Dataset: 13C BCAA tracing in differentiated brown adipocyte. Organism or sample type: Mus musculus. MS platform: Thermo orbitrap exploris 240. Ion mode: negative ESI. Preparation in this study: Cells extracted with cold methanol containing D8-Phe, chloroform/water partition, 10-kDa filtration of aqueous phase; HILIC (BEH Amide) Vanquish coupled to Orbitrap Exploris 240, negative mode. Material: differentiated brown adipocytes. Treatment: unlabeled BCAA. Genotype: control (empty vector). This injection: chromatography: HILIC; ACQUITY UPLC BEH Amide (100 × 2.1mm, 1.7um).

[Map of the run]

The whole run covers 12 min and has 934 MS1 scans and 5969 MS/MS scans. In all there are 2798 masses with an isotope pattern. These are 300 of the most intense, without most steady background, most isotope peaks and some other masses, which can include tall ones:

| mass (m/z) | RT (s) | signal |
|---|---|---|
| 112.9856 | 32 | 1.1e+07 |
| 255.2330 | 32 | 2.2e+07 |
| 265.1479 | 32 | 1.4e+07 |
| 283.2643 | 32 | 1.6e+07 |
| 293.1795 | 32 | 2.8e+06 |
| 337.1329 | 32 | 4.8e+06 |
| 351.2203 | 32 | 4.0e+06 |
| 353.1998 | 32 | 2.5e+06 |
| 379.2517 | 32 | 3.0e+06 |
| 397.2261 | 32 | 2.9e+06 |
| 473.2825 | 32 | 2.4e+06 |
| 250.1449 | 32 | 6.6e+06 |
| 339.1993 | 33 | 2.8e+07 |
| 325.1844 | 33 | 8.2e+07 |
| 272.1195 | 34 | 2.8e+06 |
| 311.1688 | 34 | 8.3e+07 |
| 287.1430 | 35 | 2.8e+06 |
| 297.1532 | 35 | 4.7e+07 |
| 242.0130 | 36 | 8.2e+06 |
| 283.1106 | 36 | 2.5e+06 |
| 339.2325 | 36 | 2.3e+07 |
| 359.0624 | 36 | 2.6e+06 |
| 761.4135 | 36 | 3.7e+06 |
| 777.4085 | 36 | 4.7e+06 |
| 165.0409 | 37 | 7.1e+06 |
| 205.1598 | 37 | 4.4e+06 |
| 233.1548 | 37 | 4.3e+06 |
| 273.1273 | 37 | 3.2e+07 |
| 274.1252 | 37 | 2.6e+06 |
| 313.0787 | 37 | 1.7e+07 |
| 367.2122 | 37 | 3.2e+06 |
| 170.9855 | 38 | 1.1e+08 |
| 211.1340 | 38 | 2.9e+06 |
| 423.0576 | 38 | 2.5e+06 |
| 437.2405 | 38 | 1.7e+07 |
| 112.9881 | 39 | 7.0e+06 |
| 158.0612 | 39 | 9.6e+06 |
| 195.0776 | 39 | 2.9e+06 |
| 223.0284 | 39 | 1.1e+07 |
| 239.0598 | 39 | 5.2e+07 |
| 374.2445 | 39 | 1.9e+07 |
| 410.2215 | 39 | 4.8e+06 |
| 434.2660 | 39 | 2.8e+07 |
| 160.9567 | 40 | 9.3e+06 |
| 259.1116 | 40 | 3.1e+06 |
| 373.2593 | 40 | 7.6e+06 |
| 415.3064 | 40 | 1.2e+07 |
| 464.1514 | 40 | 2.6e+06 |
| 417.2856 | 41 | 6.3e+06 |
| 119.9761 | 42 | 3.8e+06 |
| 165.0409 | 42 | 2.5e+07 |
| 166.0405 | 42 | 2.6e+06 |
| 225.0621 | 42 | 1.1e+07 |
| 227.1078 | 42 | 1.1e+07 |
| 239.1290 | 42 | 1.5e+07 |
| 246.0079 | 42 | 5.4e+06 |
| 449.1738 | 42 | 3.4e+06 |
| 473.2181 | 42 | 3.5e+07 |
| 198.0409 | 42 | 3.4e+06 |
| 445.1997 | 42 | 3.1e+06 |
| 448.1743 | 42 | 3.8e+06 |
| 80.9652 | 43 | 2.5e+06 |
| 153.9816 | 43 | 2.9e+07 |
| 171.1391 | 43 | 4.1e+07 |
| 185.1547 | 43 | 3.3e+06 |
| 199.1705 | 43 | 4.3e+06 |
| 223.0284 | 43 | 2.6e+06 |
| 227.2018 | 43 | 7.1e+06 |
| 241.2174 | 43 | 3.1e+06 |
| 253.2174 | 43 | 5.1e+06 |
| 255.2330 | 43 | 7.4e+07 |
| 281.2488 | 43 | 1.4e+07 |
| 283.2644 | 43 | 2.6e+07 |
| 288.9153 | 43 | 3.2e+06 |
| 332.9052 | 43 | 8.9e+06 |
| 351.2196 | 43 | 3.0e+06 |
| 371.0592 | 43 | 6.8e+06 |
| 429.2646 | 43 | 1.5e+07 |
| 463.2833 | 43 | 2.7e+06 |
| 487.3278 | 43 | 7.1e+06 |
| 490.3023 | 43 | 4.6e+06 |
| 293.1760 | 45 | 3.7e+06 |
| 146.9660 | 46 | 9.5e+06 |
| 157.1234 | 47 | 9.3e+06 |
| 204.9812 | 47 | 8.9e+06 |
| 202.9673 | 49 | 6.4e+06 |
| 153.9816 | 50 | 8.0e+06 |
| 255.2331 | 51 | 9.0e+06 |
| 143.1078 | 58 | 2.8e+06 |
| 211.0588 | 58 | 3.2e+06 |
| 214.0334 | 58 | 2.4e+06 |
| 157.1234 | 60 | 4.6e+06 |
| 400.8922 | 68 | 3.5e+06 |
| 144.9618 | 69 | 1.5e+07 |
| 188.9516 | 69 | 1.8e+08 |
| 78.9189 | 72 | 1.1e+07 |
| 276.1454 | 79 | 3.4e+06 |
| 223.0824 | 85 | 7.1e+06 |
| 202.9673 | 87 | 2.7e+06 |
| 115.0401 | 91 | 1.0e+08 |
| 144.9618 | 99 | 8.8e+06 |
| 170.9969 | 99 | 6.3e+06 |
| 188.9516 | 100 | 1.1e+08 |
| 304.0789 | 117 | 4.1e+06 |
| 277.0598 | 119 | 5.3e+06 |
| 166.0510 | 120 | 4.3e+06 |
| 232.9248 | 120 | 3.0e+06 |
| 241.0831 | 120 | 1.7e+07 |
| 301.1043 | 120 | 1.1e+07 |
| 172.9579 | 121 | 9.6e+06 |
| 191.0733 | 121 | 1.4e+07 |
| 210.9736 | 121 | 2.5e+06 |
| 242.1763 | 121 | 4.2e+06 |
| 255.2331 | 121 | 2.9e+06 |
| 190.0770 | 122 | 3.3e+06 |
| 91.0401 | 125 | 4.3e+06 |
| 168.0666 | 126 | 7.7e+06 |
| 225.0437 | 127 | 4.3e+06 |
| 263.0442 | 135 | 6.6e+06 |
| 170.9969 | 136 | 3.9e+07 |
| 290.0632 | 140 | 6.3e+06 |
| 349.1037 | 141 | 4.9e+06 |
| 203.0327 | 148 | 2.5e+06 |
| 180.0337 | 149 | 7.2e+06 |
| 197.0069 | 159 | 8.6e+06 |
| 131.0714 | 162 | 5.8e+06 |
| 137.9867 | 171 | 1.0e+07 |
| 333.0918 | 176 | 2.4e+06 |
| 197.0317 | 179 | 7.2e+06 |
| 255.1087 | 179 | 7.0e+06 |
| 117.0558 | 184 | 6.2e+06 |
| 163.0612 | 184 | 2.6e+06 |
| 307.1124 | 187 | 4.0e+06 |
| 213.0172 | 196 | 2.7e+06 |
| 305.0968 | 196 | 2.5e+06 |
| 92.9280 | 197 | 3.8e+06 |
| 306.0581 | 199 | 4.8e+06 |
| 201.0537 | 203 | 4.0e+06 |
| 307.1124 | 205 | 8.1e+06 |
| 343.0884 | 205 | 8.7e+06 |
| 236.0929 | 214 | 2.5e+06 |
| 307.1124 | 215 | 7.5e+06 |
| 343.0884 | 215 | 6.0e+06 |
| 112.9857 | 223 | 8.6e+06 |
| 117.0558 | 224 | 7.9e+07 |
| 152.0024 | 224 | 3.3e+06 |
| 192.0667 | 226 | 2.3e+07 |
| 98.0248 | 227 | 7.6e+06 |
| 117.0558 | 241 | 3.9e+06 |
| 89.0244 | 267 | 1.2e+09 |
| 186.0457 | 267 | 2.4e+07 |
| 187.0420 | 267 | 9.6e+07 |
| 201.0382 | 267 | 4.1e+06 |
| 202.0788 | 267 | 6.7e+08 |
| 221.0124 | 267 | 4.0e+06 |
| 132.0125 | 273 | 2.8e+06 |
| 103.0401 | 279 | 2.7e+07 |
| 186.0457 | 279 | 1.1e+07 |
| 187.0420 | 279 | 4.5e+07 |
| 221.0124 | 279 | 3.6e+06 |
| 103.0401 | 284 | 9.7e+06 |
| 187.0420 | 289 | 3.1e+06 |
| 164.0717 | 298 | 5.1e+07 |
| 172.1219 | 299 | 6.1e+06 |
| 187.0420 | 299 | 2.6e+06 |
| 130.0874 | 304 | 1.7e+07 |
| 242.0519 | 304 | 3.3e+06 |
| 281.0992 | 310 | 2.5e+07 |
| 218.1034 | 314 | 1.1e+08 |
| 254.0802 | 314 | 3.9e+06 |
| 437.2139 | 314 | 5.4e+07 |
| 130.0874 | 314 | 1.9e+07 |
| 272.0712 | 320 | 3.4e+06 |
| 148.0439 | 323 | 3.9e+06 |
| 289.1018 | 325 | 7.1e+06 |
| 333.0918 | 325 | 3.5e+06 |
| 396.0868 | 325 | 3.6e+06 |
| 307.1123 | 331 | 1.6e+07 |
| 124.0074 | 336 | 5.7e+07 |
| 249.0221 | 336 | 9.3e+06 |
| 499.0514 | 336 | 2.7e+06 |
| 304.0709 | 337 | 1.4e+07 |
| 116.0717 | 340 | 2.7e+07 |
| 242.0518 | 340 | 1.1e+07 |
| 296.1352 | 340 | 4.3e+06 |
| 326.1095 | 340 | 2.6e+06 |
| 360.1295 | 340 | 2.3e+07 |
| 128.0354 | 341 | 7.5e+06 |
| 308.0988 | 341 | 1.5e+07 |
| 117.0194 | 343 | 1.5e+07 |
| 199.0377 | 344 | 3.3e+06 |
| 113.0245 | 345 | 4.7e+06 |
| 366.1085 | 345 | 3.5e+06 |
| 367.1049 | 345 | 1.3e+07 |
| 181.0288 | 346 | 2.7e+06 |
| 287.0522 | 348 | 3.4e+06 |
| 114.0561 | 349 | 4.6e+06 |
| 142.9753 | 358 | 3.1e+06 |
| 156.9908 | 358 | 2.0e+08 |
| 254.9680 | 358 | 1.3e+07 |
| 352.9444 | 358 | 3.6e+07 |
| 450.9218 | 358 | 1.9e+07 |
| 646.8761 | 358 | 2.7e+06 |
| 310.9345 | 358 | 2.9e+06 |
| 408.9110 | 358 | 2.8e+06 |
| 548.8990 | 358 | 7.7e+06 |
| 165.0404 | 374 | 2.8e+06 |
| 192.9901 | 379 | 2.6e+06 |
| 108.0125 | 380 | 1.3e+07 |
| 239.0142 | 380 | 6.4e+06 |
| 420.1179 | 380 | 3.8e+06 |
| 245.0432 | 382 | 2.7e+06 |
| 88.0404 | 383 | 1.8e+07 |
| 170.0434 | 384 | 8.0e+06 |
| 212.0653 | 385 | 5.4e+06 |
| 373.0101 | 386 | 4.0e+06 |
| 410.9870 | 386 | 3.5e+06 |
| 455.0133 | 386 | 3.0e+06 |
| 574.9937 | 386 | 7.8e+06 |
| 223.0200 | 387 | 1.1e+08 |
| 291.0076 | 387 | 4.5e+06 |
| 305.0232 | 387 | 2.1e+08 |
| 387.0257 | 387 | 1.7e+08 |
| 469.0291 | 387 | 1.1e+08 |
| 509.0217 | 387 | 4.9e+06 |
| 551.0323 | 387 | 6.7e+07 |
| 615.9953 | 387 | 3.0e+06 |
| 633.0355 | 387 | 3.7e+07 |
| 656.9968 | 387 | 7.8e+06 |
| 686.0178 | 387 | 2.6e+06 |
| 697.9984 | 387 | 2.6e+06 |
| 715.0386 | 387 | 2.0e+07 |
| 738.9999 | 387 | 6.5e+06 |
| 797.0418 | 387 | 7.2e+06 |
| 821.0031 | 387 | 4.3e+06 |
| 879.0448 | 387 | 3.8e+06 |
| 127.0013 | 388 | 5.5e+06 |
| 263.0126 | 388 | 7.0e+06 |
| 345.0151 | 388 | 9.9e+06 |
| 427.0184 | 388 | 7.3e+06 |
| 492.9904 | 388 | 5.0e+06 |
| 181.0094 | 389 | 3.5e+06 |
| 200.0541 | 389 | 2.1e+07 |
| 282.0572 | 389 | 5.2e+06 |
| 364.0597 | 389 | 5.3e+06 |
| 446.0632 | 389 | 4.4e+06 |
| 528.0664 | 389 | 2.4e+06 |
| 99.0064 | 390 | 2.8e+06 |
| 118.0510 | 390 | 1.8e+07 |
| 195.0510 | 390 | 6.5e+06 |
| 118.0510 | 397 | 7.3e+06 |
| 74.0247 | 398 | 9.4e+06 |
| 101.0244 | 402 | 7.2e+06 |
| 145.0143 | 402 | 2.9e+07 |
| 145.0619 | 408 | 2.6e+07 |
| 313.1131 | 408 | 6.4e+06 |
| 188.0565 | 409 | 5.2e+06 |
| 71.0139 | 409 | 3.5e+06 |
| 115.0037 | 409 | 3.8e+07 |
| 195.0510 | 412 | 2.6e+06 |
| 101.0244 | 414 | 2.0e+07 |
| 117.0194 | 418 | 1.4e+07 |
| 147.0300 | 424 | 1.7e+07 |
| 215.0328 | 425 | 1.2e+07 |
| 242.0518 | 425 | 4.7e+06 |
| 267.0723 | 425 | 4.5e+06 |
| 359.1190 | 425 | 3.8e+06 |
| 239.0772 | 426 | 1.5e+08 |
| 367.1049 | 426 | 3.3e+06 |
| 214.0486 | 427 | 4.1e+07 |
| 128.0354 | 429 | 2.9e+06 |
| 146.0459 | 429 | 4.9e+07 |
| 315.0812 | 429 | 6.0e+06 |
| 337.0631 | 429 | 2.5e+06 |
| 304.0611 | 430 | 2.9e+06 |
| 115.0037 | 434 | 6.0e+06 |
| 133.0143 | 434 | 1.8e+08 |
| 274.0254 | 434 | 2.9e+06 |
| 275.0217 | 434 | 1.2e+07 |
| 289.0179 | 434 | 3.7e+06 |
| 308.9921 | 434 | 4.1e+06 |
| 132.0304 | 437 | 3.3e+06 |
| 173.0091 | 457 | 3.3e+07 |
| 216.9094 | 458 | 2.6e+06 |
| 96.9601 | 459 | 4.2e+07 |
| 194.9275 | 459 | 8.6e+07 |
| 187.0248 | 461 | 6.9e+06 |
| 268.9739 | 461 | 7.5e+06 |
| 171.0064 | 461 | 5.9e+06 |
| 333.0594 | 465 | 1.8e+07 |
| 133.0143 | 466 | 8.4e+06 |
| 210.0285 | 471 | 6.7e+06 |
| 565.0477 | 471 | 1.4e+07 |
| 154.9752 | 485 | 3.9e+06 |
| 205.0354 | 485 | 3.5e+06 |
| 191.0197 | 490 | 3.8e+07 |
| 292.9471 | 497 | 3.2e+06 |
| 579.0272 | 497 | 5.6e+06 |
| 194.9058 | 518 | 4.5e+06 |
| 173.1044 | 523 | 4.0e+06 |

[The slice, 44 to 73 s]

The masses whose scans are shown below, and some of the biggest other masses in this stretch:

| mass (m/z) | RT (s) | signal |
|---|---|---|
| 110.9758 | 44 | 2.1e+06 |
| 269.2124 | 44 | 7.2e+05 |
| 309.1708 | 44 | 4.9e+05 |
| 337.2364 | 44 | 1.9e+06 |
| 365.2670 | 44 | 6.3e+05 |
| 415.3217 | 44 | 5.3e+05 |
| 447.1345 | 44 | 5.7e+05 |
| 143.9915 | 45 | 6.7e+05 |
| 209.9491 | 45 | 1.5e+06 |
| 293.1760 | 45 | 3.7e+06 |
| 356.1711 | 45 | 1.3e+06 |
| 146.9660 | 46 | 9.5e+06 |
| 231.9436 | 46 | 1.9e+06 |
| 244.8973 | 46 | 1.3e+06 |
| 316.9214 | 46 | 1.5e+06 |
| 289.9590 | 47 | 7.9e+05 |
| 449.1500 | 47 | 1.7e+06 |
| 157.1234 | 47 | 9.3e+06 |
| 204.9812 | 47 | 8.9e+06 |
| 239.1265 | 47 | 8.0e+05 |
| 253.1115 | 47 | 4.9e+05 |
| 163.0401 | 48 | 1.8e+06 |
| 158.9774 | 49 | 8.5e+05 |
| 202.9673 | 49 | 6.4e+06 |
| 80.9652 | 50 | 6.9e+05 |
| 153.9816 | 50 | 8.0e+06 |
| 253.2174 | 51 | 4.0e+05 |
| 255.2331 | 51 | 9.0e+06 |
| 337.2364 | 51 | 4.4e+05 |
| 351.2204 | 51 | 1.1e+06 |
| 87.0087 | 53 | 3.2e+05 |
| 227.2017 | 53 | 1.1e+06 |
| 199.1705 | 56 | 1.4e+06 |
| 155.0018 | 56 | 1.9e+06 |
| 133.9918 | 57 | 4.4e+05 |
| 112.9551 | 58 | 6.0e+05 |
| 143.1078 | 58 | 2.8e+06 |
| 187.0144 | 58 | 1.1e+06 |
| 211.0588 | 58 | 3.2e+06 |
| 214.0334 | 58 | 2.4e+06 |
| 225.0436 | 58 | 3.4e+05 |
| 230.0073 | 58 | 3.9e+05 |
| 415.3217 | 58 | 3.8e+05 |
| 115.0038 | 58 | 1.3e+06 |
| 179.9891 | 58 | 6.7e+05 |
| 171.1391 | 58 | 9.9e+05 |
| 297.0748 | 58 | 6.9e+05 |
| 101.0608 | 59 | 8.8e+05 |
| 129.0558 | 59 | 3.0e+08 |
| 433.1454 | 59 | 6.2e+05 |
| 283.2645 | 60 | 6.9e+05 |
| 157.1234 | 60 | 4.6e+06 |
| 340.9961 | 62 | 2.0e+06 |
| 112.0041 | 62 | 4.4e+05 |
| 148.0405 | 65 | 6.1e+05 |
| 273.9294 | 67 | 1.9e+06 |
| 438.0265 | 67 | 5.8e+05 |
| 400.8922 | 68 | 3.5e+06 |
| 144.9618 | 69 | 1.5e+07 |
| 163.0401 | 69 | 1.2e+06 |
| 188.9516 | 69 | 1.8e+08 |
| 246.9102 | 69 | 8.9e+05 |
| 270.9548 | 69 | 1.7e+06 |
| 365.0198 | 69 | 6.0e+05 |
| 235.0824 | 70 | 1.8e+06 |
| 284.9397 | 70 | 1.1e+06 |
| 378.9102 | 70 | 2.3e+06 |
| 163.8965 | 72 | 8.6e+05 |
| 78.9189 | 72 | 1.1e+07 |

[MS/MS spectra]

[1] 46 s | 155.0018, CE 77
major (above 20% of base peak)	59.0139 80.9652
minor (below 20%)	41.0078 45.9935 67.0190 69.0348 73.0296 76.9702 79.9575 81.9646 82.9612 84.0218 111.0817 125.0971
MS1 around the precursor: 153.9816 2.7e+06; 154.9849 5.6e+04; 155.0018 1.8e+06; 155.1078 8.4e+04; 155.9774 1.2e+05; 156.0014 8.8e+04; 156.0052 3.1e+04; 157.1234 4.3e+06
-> Formula candidates: C3H7O5S- 0.88. The first would be C3H8O5S as [M-H]-. Under C3H7O5S-: fragments: 80.9652 HO3S-, 76.9702 CHO2S-, 73.0296 C3H5O2-, 59.0139 C2H3O2-. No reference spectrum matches.

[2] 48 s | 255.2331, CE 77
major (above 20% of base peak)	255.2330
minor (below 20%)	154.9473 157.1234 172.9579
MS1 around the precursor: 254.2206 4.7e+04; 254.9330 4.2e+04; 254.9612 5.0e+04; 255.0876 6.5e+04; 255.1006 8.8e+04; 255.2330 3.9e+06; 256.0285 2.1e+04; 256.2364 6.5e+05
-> Ion formula probably C16H31O2-. Confidence 0.90.
Annotated peaks: m/z 157.1234 C9H17O2- (loss of C7H14) | m/z 255.2330 C16H31O2- (precursor)

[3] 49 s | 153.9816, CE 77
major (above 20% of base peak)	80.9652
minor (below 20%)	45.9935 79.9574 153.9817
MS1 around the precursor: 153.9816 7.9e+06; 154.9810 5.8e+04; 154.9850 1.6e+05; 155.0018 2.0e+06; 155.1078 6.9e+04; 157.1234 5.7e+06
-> [M-H]- of C2H5NO5S, probably 2-nitroethanesulfonic acid, O=[N+]([O-])CCS(=O)(=O)O. Confidence 0.80.
Annotated peaks: m/z 80.9652 HO3S- (loss of C2H3NO2) | m/z 153.9817 C2H4NO5S- (precursor)
Possible structures for C2H5NO5S [M-H]- (probability): 2-nitroethanesulfonic acid, O=[N+]([O-])CCS(=O)(=O)O 0.80 | none of these 0.20

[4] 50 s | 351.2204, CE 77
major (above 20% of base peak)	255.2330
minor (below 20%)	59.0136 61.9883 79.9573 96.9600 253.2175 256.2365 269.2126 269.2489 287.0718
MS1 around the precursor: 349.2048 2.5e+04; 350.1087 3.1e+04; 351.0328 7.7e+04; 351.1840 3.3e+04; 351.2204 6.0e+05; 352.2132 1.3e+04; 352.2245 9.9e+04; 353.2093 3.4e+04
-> Formula candidates: C17H35O5S- 0.57. The first would be C17H36O5S as [M-H]-. Under C17H35O5S-: assigned ions: 255.2330 C16H31O2-, 96.9600 HO4S-. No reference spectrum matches.

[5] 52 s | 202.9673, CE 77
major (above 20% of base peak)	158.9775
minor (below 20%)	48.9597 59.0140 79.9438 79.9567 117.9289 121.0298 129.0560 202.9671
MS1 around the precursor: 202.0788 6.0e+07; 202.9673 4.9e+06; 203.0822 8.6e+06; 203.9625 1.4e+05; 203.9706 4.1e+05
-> Ion C8H5Cl2O2-, likely [M-H]- of C8H6Cl2O2; structure open. Confidence 0.98.
Annotated peaks: m/z 59.0140 C2H3O2- | m/z 121.0298 C7H5O2- (loss of CCl2) | m/z 158.9775 C7H5Cl2- (loss of CO2) | m/z 202.9671 C8H5Cl2O2- (precursor)

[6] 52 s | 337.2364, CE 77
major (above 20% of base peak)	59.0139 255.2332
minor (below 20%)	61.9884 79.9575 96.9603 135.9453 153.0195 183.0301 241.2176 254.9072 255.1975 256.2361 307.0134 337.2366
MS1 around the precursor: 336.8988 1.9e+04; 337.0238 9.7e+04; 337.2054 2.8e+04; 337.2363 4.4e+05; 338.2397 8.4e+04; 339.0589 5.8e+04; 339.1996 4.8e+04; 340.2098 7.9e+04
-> Ion formula probably C18H34NaO4-. This ion alone may not settle the call. Confidence 0.69.
Annotated peaks: m/z 59.0139 C2H3O2- | m/z 241.2176 C15H29O2- (loss of C3H5NaO2) | m/z 255.2332 C16H31O2- (loss of C2H3NaO2) | m/z 337.2366 C18H34NaO4- (precursor)

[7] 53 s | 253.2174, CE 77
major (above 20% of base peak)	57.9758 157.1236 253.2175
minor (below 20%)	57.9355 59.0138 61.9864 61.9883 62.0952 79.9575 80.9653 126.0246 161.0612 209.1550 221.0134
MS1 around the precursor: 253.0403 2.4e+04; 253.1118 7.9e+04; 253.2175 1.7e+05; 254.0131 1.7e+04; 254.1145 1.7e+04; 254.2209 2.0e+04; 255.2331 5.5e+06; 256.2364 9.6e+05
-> Ion formula C16H29O2-; adduct and structure open.

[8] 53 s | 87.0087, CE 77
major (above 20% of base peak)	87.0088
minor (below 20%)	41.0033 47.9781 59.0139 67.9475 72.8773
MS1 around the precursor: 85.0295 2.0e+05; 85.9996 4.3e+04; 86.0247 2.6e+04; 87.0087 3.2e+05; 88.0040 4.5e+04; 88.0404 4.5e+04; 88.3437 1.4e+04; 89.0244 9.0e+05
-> Ion formula C3H3O3-; adduct and structure open. Confidence 1.00.
Annotated peaks: m/z 41.0033 C2HO- (loss of CH2O2) | m/z 59.0139 C2H3O2- (loss of CO) | m/z 87.0088 C3H3O3- (precursor)

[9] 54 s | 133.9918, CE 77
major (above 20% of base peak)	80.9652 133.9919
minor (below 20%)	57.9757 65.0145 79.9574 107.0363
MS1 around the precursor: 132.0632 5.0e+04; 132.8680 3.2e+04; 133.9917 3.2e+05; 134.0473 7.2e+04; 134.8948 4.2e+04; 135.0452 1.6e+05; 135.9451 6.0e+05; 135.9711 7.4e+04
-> [M-H]- of C3H5NO3S, probably 2-cyanoethanesulfonic acid, N#CCCS(=O)(=O)O. Confidence 0.78.
Annotated peaks: m/z 80.9652 HO3S- (loss of C3H3N) | m/z 133.9919 C3H4NO3S- (precursor)
Possible structures for C3H5NO3S [M-H]- (probability): 2-cyanoethanesulfonic acid, N#CCCS(=O)(=O)O 0.78 | none of these 0.22

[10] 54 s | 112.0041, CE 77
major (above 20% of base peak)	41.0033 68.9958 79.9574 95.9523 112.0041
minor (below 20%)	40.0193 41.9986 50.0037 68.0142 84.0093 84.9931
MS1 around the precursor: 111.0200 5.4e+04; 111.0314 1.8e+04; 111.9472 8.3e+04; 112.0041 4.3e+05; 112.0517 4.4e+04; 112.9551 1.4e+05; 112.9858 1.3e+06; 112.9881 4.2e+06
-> Ion C4H2NO3-, likely [M-H]- of C4H3NO3; structure open. Confidence 0.99.
Annotated peaks: m/z 40.0193 C2H2N- (loss of C2O3) | m/z 41.0033 C2HO- (loss of C2HNO2) | m/z 41.9986 CNO- (loss of C3H2O2) | m/z 68.0142 C3H2NO- (loss of CO2) | m/z 84.0093 C3H2NO2- (loss of CO) | m/z 84.9931 C3HO3- (loss of HCN) | m/z 112.0041 C4H2NO3- (precursor)
Possible structures for C4H3NO3 [M-H]- (probability): Isoxazole-4-carboxylic acid, O=C(O)c1cnoc1 0.19 | 5-hydroxy-1,3-oxazole-4-carbaldehyde, O=Cc1ncoc1O 0.04 | O=Cc1c[nH]oc1=O (in silico) 0.04 | none of these 0.73

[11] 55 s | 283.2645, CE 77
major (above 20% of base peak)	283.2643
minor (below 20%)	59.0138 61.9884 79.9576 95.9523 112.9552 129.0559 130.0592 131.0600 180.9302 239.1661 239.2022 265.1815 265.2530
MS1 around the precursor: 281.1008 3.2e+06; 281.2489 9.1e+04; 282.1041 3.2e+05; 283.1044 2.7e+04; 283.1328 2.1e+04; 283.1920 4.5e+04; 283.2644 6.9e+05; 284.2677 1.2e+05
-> Ion formula probably C18H35O2-. A better scan would help confirm this.

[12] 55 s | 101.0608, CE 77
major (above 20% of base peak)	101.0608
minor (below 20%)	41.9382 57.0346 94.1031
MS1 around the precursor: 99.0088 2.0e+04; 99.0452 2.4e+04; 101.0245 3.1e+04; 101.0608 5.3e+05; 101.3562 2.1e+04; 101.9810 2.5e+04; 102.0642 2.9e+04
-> Ion C5H9O2-, likely [M-H]- of C5H10O2; structure open.

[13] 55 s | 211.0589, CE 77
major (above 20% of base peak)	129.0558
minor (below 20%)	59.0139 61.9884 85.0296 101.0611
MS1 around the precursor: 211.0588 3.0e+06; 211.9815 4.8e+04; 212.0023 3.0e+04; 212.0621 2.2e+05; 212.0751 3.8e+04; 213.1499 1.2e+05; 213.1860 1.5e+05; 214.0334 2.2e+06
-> Ion formula probably C10H11O5-. Confidence 0.77.
Annotated peaks: m/z 129.0558 C6H9O3- (loss of C4H2O2)

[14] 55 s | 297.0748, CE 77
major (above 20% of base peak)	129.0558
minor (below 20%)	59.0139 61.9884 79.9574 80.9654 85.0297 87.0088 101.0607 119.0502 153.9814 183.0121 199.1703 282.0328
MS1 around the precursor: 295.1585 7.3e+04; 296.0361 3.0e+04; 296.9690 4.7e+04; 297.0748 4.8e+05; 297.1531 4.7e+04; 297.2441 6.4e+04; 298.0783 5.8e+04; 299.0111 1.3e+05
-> Fragments with one fitting formula: 129.0558 C6H9O3-. Formula candidates: C10H18O8P- 0.89. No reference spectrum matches.

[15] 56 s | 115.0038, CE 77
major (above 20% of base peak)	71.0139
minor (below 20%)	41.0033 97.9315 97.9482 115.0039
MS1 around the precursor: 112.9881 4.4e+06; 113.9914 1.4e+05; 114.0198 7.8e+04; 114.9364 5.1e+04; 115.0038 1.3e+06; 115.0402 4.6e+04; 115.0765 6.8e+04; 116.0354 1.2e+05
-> Ion formula C4H3O4-; adduct and structure open. Confidence 1.00.
Annotated peaks: m/z 71.0139 C3H3O2- (loss of CO2) | m/z 115.0039 C4H3O4- (precursor)

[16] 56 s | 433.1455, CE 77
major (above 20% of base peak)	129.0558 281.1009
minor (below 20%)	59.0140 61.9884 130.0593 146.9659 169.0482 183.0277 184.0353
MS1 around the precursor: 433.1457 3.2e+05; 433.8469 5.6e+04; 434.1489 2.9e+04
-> Fragments with one fitting formula: 129.0558 C6H9O3-. No formula scored well. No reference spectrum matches.

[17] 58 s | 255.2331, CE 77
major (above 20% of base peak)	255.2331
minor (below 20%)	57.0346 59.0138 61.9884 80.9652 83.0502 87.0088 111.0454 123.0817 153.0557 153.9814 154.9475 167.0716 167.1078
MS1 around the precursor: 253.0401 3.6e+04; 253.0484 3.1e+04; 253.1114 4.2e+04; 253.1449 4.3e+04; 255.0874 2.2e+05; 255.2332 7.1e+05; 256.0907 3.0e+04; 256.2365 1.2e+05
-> Ion formula probably C16H31O2-.

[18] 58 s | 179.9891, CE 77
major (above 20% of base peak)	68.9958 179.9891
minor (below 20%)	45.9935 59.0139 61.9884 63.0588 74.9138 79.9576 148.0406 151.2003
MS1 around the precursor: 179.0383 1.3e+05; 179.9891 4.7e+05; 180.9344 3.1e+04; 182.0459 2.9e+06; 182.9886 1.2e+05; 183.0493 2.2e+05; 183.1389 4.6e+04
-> Ion formula probably C3F6NO-. A better scan would help confirm this. Confidence 0.77.
Annotated peaks: m/z 68.9958 CF3- | m/z 179.9891 C3F6NO- (precursor)

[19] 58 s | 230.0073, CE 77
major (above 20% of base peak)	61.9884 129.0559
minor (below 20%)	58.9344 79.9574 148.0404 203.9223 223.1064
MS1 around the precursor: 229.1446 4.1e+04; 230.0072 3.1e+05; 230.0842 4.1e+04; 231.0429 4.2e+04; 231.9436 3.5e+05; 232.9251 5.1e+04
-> Formula candidates: C4H9NO8P- 0.31. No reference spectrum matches.

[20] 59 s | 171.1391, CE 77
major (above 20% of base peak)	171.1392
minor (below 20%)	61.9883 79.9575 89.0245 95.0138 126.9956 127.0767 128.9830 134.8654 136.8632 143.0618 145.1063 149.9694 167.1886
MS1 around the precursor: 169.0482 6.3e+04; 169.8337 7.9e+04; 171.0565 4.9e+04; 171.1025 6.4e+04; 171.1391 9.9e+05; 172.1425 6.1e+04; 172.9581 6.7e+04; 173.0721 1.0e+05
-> Ion formula probably C10H19O2-.

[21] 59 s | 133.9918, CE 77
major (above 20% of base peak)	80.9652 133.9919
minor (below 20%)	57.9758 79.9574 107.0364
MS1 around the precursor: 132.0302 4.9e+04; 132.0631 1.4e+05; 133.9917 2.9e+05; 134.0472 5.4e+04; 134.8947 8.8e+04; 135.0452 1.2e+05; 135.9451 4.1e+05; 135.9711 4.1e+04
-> [M-H]- of C3H5NO3S, probably 2-cyanoethanesulfonic acid, N#CCCS(=O)(=O)O. Confidence 0.78.
Annotated peaks: m/z 80.9652 HO3S- (loss of C3H3N) | m/z 133.9919 C3H4NO3S- (precursor)
Possible structures for C3H5NO3S [M-H]- (probability): 2-cyanoethanesulfonic acid, N#CCCS(=O)(=O)O 0.78 | none of these 0.22

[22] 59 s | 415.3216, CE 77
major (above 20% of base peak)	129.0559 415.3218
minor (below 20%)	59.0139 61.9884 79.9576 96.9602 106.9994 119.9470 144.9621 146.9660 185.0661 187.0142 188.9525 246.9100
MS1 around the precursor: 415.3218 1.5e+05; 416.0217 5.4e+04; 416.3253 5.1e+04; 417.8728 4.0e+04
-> Fragments with one fitting formula: 129.0559 C6H9O3-, 59.0139 C2H3O2-. No formula scored well. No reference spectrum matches.

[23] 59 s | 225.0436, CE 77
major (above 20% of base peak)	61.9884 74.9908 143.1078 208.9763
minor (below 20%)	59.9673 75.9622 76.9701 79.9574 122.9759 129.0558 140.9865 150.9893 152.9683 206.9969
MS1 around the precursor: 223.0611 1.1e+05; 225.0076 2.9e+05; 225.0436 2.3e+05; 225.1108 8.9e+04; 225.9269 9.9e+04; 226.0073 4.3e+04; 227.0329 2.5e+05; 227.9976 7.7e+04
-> Fragments with one fitting formula: 129.0558 C6H9O3-. No formula scored well. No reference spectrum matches. The spectrum may be mixed.

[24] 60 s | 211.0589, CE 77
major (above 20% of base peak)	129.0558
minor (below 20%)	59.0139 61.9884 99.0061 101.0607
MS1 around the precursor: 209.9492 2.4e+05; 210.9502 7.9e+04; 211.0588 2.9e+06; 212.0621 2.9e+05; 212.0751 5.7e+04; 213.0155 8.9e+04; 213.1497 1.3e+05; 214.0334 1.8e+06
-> Ion formula probably C10H11O5-. Confidence 0.77.
Annotated peaks: m/z 129.0558 C6H9O3- (loss of C4H2O2)

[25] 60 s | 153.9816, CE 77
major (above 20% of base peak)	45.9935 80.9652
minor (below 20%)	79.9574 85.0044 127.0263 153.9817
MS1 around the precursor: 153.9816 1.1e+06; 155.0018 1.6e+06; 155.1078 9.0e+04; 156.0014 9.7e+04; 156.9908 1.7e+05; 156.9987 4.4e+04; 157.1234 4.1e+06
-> [M-H]- of C2H5NO5S, probably 2-nitroethanesulfonic acid, O=[N+]([O-])CCS(=O)(=O)O. Confidence 0.80. Likely class: Organic sulfonic acids and derivatives.
Annotated peaks: m/z 80.9652 HO3S- (loss of C2H3NO2) | m/z 153.9817 C2H4NO5S- (precursor)
Possible structures for C2H5NO5S [M-H]- (probability): 2-nitroethanesulfonic acid, O=[N+]([O-])CCS(=O)(=O)O 0.80 | none of these 0.20

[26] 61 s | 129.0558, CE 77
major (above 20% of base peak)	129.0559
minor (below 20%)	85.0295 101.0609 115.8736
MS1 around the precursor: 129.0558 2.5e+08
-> Ion formula C6H9O3-; adduct and structure open. Confidence 1.00.
Annotated peaks: m/z 85.0295 C4H5O2- (loss of C2H4O) | m/z 101.0609 C5H9O2- (loss of CO) | m/z 129.0559 C6H9O3- (precursor)

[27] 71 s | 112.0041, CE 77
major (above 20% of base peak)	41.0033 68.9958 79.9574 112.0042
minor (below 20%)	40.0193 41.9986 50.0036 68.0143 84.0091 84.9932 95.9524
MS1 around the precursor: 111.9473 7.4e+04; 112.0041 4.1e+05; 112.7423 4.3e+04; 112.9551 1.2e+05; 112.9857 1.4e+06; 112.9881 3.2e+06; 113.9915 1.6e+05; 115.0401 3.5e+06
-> Ion formula C4H2NO3-; adduct and structure open. Confidence 1.00.
Annotated peaks: m/z 40.0193 C2H2N- (loss of C2O3) | m/z 41.0033 C2HO- (loss of C2HNO2) | m/z 41.9986 CNO- (loss of C3H2O2) | m/z 50.0036 C3N- (loss of CH2O3) | m/z 68.0143 C3H2NO- (loss of CO2) | m/z 84.0091 C3H2NO2- (loss of CO) | m/z 84.9932 C3HO3- (loss of HCN) | m/z 112.0042 C4H2NO3- (precursor)

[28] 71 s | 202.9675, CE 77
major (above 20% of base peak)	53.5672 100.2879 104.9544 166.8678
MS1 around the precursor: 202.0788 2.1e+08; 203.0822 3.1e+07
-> Ion formula C8H5Cl2O2-; adduct and structure open. A better scan would help confirm this. Some main peaks are unassigned, so the spectrum may be mixed. The spectrum may be mixed.

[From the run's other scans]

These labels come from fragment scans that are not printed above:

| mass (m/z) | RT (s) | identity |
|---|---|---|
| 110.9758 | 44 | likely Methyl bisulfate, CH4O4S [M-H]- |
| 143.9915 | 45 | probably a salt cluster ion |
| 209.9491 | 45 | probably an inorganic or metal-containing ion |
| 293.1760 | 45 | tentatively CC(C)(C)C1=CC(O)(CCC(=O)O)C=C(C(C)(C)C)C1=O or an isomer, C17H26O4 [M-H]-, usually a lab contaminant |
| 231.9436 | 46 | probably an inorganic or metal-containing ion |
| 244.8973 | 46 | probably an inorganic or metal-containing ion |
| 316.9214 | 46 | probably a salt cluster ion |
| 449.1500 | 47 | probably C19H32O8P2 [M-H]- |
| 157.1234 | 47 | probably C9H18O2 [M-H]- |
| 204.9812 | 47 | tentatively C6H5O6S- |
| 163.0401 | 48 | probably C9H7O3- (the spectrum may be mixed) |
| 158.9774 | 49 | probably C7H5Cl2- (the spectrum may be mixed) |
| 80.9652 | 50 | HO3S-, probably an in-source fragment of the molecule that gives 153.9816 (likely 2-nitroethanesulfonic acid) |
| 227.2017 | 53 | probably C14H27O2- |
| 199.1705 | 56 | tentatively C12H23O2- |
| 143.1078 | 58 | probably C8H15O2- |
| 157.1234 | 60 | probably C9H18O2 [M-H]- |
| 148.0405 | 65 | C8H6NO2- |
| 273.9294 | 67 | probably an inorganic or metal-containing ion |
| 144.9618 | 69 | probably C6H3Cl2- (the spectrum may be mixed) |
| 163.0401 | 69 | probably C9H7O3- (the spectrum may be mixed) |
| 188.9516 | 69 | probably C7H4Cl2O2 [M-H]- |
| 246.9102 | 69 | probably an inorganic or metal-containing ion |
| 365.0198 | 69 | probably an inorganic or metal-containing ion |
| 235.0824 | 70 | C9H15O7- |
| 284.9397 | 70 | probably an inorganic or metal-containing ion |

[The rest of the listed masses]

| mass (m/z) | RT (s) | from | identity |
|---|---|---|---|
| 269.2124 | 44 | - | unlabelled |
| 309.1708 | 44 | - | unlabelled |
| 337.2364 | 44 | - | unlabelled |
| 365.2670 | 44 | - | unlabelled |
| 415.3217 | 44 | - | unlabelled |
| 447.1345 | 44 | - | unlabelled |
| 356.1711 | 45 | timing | probably [M+NO3]- of the molecule that gives 293.1760 (tentatively CC(C)(C)C1=CC(O)(CCC(=O)O)C=C(C(C)(C)C)C1=O or an isomer), usually a lab contaminant |
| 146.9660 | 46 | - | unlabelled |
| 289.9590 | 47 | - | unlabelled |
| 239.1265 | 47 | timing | probably [M-H+CH3COONa]- of the molecule that gives 157.1234 (C9H18O2) |
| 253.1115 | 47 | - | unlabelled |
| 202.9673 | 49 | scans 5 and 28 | probably C8H6Cl2O2 [M-H]- |
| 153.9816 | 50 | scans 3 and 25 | likely 2-nitroethanesulfonic acid, C2H5NO5S [M-H]- |
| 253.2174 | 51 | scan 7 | probably C16H29O2- |
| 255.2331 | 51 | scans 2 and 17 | tentatively C16H31O2- |
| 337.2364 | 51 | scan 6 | tentatively C18H34NaO4- |
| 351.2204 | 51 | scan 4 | unlabelled |
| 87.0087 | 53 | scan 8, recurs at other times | C3H3O3- (perhaps background, or a peak's tail) |
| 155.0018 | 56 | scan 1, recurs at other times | unlabelled (perhaps background, or a peak's tail) |
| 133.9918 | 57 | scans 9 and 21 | likely 2-cyanoethanesulfonic acid, C3H5NO3S [M-H]- |
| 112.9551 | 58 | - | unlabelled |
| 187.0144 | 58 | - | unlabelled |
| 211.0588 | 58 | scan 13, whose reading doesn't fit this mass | unlabelled |
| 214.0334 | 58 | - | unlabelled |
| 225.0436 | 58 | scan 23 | unlabelled |
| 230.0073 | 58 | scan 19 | unlabelled |
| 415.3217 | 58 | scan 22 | unlabelled |
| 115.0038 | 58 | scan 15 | C4H3O4- |
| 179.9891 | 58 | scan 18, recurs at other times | tentatively C3F6NO- (perhaps background, or a peak's tail) |
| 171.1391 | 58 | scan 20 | tentatively C10H19O2- |
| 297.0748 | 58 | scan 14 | unlabelled |
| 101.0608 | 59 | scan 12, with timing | C5H9O2-, probably an in-source fragment of the molecule that gives 129.0558 (C6H9O3-) |
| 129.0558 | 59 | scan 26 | C6H9O3- |
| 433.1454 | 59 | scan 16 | unlabelled |
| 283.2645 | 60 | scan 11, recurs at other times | tentatively C18H35O2- (perhaps background, or a peak's tail) |
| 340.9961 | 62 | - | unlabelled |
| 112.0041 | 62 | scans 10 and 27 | probably C4H3NO3 [M-H]- |
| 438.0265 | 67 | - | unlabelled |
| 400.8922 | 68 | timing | probably [2M+Na-2H]- of the molecule that gives 188.9516 (C7H4Cl2O2) |
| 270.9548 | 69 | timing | probably [M-H+CH3COONa]- of the molecule that gives 188.9516 (C7H4Cl2O2) |
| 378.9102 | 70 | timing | probably [2M-H]- of the molecule that gives 188.9516 (C7H4Cl2O2) |
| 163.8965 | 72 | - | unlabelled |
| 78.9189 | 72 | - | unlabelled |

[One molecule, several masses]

- At 45 s, 2 masses probably come from one molecule, tentatively CC(C)(C)C1=CC(O)(CCC(=O)O)C=C(C(C)(C)C)C1=O or an isomer (C17H26O4), usually a lab contaminant: 293.1760 [M-H]- and 356.1711 [M+NO3]-.
- At 47 s, 2 masses probably come from one molecule, C9H18O2: 157.1234 [M-H]- and 239.1265 [M-H+CH3COONa]-.
- At 50 s, 2 masses probably come from one molecule, likely 2-nitroethanesulfonic acid (C2H5NO5S): 153.9816 [M-H]- and 80.9652 fragment.
- At 69 s, 4 masses probably come from one molecule, C7H4Cl2O2: 188.9516 [M-H]-, 270.9548 [M-H+CH3COONa]-, 378.9102 [2M-H]- and 400.8922 [2M+Na-2H]-.